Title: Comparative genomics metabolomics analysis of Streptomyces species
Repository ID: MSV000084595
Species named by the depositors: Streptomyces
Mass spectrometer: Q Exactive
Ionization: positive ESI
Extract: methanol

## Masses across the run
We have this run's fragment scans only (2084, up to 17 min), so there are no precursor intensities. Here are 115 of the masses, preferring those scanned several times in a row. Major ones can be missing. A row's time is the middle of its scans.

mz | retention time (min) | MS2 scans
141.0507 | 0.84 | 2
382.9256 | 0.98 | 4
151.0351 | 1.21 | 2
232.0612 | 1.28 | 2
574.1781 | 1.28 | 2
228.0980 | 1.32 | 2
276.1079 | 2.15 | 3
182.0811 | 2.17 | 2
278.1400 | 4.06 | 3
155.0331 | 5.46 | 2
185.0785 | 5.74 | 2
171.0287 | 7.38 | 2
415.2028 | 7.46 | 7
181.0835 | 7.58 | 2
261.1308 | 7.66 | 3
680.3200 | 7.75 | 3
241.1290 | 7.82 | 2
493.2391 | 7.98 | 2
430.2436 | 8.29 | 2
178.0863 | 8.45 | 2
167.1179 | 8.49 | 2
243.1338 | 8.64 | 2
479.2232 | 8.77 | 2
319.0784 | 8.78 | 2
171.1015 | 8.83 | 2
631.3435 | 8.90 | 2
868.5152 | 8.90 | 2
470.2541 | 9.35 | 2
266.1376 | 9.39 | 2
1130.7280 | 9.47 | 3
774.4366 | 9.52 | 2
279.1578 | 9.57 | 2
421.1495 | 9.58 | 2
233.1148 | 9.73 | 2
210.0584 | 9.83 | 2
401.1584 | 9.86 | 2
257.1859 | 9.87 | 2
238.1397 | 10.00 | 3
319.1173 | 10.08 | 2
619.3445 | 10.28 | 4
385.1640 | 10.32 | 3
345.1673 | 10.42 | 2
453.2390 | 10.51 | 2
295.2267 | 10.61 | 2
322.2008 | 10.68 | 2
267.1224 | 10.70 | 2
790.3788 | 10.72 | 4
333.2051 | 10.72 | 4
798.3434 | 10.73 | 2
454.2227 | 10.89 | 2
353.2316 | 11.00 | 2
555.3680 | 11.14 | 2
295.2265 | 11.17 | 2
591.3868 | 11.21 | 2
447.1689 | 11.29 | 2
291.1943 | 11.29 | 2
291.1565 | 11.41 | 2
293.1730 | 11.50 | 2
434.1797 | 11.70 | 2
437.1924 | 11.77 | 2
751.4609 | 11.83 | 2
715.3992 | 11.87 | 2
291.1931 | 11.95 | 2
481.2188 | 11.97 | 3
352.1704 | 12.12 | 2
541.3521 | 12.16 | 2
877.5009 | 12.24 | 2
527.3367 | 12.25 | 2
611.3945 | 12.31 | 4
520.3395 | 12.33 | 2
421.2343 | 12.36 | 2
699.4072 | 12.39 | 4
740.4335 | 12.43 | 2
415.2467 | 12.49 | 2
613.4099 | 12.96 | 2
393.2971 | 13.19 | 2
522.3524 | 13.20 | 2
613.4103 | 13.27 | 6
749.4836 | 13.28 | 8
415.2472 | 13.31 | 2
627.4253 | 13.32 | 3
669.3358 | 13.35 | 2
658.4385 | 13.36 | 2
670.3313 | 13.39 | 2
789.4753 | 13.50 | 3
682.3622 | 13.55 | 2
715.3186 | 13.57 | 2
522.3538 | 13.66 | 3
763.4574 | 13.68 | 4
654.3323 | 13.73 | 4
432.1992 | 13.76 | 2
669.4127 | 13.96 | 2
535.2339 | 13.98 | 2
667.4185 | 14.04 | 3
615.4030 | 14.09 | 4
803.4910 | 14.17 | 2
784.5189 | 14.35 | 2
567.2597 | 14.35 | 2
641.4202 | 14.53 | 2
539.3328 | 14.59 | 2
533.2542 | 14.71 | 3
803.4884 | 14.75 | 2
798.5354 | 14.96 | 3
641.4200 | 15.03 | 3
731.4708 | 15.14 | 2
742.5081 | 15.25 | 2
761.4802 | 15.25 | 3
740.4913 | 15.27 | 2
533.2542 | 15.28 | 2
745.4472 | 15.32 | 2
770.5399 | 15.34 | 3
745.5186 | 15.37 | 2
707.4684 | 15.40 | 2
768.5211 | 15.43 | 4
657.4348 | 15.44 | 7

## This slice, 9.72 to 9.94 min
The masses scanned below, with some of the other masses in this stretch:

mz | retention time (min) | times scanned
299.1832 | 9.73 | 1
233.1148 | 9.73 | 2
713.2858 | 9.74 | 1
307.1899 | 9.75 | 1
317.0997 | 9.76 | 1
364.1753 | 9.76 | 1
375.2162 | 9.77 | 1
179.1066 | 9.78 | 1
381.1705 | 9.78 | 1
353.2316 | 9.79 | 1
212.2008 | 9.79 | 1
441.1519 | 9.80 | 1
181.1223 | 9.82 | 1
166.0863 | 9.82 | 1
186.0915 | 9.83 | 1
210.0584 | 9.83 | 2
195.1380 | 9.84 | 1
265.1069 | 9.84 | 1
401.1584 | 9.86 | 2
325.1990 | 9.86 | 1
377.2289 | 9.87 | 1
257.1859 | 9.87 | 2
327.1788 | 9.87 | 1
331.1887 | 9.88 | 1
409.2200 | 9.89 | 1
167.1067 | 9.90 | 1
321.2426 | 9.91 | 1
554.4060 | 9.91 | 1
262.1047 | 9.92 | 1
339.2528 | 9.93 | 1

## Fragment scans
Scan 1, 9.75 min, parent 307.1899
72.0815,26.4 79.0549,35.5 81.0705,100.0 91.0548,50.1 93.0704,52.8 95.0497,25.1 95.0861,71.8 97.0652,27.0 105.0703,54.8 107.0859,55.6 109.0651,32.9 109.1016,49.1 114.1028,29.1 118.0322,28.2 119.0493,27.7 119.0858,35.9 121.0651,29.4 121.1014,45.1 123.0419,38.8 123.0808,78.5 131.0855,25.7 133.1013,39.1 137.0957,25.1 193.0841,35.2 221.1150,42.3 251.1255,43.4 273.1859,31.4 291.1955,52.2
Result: Small ions: 123.0808 C8H11O+, 107.0859 C8H11+, 105.0703 C8H9+, 95.0861 C7H11+, 81.0705 C6H9+.

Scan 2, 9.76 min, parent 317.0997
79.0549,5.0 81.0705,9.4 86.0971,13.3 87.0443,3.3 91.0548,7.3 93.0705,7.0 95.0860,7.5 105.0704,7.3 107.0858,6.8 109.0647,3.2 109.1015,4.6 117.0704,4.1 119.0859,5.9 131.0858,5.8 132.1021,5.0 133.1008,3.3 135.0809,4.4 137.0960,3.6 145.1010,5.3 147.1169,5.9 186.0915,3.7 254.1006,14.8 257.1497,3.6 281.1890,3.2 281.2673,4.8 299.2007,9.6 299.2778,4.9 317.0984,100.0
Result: Small ions: 105.0704 C8H9+, 95.0860 C7H11+, 91.0548 C7H7+, 86.0971 C5H12N+, 81.0705 C6H9+. Commonly read as 91.0548 (benzyl or tropylium), 86.0971 (leucine or isoleucine immonium), though other structures fit.

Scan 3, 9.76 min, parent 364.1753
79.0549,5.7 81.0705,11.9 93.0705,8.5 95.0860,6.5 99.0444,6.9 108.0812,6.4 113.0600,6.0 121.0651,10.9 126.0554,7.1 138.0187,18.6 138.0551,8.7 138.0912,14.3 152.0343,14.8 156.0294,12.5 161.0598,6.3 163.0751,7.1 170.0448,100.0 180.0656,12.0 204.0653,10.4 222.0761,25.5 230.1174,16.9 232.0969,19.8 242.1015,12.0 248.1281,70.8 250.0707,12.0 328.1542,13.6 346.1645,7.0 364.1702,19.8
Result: Likely formula C19H25NO6 ([M+H]+, ion C19H26NO6+). (p = 0.81). Likely class: Fatty Acyls.
Structure candidates for C19H25NO6 [M+H]+, most likely first:
  CC=CC=CC=CC(O)=C1C(=O)C(CC(O)(C(=O)O)C(C)C)N(C)C1=O (in silico) (0.21)
  other (0.79)

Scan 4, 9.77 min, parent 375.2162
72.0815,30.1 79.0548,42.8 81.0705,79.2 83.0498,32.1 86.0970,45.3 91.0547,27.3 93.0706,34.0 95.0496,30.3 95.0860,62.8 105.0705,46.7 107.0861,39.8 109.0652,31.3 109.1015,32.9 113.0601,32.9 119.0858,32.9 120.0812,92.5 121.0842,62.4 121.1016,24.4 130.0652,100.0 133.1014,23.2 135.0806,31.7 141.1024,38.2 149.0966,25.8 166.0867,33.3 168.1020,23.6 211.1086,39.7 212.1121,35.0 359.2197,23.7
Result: Small ions: 130.0652 C9H8N+, 120.0812 C8H10N+, 105.0705 C8H9+, 95.0860 C7H11+, 81.0705 C6H9+. Commonly read as 130.0652 (indole methylene), 120.0812 (phenylalanine immonium), though other structures fit.

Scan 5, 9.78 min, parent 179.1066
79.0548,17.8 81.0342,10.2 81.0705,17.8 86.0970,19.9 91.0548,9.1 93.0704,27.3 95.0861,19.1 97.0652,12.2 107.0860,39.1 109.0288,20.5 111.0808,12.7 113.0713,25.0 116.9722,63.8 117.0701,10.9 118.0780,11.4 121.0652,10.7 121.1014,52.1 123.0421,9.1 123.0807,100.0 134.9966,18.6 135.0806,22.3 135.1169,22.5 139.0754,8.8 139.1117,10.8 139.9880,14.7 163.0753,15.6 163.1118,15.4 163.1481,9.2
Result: Neutral losses: CO2 to 135.1169. Small ions: 123.0807 C8H11O+, 121.1014 C9H13+, 113.0713 C5H9N2O+, 107.0860 C8H11+, 93.0704 C7H9+.

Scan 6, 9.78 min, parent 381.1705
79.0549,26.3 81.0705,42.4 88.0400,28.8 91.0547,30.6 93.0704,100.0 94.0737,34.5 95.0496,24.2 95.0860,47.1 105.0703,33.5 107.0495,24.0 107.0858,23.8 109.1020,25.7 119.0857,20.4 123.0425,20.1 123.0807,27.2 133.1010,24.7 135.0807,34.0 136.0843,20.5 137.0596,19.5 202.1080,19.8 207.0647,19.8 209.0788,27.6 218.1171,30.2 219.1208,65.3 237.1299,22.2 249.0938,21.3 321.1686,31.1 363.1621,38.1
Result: Neutral losses: H2O to 363.1621. Small ions: 135.0807 C9H11O+, 105.0703 C8H9+, 95.0860 C7H11+, 93.0704 C7H9+, 81.0705 C6H9+.

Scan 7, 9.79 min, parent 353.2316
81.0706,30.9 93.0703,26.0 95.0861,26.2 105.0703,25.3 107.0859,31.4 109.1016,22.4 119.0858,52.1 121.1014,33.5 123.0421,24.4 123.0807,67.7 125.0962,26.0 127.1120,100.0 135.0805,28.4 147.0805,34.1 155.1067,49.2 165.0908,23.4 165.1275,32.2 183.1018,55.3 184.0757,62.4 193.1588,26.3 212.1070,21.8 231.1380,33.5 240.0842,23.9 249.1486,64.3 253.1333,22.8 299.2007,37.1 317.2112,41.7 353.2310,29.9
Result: Precursor ion composition C20H33O5+; no structure assigned.

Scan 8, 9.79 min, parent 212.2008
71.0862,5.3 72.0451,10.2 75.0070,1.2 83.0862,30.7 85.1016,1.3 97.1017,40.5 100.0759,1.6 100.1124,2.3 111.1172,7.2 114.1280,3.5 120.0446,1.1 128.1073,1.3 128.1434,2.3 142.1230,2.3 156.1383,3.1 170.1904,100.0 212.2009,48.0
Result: Likely formula C13H25NO ([M+H]+, ion C13H26NO+). (p = 0.92).
Structure candidates for C13H25NO [M+H]+, most likely first:
  N-undec-10-enylacetamide, C=CCCCCCCCCCNC(C)=O (0.45)
  other (0.55)

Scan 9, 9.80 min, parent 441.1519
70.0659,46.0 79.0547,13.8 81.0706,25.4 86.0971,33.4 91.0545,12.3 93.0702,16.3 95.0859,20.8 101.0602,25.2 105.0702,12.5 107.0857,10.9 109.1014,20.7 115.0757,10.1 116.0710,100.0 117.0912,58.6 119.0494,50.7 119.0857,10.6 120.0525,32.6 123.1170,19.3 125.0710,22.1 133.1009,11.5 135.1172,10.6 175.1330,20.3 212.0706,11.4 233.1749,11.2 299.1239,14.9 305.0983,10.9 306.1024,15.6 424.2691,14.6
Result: Small ions: 117.0912 C6H13O2+, 116.0710 C5H10NO2+, 101.0602 C5H9O2+, 86.0971 C5H12N+, 81.0706 C6H9+. Commonly read as 86.0971 (leucine or isoleucine immonium), though other structures fit. Candidate ion formulas, none certain: C20H21N6O6+, score 0.16.

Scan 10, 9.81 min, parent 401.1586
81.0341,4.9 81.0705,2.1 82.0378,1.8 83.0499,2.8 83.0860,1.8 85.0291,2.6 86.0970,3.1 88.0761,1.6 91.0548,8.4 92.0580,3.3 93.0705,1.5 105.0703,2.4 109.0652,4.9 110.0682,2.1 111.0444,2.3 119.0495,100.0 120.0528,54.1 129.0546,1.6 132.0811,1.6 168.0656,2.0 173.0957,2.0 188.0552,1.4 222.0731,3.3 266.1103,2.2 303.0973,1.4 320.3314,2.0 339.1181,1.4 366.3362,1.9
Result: Likely formula C22H24O7 ([M+H]+, ion C22H25O7+). (p = 0.91)

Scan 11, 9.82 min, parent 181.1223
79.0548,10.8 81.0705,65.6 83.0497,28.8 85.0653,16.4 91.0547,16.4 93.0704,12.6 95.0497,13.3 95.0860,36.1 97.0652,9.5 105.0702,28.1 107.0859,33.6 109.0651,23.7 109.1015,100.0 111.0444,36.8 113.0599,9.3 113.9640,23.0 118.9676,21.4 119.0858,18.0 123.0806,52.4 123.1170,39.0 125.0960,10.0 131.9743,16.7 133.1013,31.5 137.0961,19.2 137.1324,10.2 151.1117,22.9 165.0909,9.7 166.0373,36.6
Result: The ion is C11H17O2+. (p = 0.92)

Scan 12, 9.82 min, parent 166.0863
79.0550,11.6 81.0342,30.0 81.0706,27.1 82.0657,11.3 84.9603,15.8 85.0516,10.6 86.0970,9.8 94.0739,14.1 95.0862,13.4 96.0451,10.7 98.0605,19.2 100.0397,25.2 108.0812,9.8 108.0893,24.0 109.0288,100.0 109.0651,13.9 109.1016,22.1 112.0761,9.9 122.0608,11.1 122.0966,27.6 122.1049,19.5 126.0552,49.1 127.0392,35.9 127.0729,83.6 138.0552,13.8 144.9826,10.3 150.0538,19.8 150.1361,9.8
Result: Neutral losses: C2H4 to 138.0552, CO2 to 122.0966. Ion formula probably C9H12NO2+. (p = 0.63)

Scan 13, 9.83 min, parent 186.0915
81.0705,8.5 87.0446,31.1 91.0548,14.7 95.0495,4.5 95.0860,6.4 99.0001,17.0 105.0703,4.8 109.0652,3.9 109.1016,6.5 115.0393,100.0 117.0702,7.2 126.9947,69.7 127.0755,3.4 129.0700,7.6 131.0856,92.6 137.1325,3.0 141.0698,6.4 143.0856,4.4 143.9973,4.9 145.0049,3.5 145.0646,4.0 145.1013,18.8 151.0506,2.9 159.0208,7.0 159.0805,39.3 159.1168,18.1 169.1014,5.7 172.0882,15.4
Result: Neutral losses: HCN to 159.0805. Ion formula probably C12H12NO+. This ion alone may not settle the call. Much of the strong signal is not assigned to this ion.

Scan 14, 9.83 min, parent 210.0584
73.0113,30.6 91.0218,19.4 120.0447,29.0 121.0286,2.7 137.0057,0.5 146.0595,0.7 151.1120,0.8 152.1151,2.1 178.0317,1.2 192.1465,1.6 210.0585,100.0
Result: [M+H]+, C10H11NO2S, OCC1CSC(c2ccccc2O)=N1, Aerugine [level 2]

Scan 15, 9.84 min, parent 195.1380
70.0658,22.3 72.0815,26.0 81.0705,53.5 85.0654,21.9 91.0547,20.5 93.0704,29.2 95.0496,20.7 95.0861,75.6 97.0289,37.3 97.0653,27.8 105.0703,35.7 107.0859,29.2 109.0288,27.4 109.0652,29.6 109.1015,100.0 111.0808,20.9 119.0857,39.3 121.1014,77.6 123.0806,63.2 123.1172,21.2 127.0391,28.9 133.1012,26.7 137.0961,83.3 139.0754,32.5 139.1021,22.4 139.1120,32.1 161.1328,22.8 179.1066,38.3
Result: Neutral losses: C4H8 to 139.0754. Small ions: 137.0961 C9H13O+, 123.0806 C8H11O+, 121.1014 C9H13+, 109.1015 C8H13+, 95.0861 C7H11+.

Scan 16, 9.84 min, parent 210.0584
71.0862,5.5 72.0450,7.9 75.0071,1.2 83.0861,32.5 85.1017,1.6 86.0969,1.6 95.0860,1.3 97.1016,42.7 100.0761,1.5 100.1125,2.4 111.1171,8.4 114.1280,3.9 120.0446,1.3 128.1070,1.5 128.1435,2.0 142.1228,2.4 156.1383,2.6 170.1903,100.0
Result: The ion is C10H12NO2S+. This scan alone may not settle the call. Much of the strong signal is not assigned to this ion.

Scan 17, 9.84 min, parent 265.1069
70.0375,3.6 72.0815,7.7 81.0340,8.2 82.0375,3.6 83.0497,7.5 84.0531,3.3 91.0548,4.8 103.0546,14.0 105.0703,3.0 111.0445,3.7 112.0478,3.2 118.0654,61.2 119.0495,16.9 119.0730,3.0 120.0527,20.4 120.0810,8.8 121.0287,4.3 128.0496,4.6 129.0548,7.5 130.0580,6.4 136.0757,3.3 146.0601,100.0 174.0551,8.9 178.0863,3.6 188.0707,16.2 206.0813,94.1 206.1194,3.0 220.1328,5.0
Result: Neutral losses: C6H10O4 to 119.0495, C6H10O5 to 103.0546. Small ions: 146.0601 C9H8NO+, 120.0810 C8H10N+, 118.0654 C8H8N+, 103.0546 C8H7+, 81.0340 C5H5O+.

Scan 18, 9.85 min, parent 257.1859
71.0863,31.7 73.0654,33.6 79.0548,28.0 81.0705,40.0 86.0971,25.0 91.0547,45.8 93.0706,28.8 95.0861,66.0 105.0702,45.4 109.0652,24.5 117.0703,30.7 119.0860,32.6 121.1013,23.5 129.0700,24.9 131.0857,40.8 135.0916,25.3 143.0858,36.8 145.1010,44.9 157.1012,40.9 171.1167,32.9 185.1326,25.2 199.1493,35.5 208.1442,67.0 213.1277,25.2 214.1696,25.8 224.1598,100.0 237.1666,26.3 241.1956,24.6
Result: Likely formula C13H24N2O3 ([M+H]+, ion C13H25N2O3+). This scan alone may not settle the call. (p = 0.89)

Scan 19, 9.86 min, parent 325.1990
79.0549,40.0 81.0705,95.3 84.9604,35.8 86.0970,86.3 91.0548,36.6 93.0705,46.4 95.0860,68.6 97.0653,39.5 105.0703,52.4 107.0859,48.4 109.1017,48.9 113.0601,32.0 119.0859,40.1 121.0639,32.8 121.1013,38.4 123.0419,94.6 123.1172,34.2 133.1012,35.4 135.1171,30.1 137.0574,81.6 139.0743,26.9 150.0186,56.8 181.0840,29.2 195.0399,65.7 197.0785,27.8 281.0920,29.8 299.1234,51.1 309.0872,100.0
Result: Small ions: 109.1017 C8H13+, 105.0703 C8H9+, 95.0860 C7H11+, 86.0970 C5H12N+, 81.0705 C6H9+. Commonly read as 86.0970 (leucine or isoleucine immonium), though other structures fit.

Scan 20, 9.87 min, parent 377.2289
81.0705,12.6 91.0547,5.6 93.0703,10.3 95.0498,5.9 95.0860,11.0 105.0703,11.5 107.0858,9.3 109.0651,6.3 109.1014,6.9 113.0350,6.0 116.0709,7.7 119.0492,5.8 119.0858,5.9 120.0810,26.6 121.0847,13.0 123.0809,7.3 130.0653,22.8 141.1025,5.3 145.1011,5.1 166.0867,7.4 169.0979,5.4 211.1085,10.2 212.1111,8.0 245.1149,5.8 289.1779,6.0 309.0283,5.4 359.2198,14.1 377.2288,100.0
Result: Neutral losses: H2O to 359.2198. Small ions: 130.0653 C9H8N+, 120.0810 C8H10N+, 105.0703 C8H9+, 95.0860 C7H11+, 81.0705 C6H9+. Commonly read as 130.0653 (indole methylene), 120.0810 (phenylalanine immonium), though other structures fit. Candidate ion formulas, none certain: C18H29N6O3+, score 0.51; C17H33N2O7+, score 0.12. The first would be C18H28N6O3 as [M+H]+.

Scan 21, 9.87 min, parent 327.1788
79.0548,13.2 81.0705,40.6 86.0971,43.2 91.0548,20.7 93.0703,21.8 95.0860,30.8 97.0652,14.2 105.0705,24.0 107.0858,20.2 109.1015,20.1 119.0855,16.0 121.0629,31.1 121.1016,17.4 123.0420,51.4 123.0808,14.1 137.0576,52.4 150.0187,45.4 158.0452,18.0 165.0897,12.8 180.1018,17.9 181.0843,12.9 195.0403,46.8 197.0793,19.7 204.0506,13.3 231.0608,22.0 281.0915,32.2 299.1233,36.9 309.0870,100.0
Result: Small ions: 105.0705 C8H9+, 95.0860 C7H11+, 93.0703 C7H9+, 86.0971 C5H12N+, 81.0705 C6H9+. Commonly read as 86.0971 (leucine or isoleucine immonium), though other structures fit.

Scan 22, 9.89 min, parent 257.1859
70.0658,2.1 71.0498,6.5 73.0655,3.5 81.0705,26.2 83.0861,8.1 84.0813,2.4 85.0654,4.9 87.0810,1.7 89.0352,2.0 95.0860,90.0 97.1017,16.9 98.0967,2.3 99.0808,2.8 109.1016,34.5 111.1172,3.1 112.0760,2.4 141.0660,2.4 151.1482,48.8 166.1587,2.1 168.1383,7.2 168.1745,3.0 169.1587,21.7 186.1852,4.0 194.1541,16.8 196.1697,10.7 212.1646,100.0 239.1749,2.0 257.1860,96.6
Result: Likely formula C13H24N2O3 ([M+H]+, ion C13H25N2O3+). (p = 0.96) Likely class: Carboxylic acids and derivatives.

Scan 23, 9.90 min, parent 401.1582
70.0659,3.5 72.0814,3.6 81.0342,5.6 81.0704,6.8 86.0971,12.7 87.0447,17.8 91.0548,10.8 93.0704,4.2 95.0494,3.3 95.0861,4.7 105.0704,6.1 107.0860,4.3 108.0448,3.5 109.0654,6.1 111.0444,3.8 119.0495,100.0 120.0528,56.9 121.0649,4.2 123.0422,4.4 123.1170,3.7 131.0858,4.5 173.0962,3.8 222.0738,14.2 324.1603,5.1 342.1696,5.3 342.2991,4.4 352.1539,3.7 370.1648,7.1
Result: Small ions: 105.0704 C8H9+, 91.0548 C7H7+, 87.0447 C4H7O2+, 86.0971 C5H12N+, 81.0704 C6H9+.

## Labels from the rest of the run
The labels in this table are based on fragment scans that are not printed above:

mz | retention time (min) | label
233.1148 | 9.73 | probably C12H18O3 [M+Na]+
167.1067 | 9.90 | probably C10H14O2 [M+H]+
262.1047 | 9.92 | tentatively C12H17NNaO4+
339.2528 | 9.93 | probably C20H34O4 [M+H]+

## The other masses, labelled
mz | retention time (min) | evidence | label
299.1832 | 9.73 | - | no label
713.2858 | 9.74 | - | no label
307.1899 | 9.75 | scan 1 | no label
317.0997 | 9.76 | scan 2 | no label
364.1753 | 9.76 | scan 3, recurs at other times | probably C19H25NO6 [M+H]+ (perhaps background, or a peak's tail)
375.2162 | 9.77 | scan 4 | no label
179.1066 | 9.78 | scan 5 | no label
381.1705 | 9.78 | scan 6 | no label
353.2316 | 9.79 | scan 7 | C20H33O5+
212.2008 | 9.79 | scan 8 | probably C13H25NO [M+H]+
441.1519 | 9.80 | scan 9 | no label
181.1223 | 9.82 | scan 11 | C11H17O2+
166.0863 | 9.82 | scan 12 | tentatively C9H12NO2+
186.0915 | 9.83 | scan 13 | tentatively C12H12NO+ (the spectrum may be mixed)
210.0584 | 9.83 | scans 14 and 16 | putatively Aerugine, C10H11NO2S [M+H]+
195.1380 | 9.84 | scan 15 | no label
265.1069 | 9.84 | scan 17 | no label
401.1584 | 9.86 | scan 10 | probably C22H24O7 [M+H]+
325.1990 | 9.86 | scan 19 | no label
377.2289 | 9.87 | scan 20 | no label
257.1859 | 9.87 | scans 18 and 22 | probably C13H24N2O3 [M+H]+
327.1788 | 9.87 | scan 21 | no label
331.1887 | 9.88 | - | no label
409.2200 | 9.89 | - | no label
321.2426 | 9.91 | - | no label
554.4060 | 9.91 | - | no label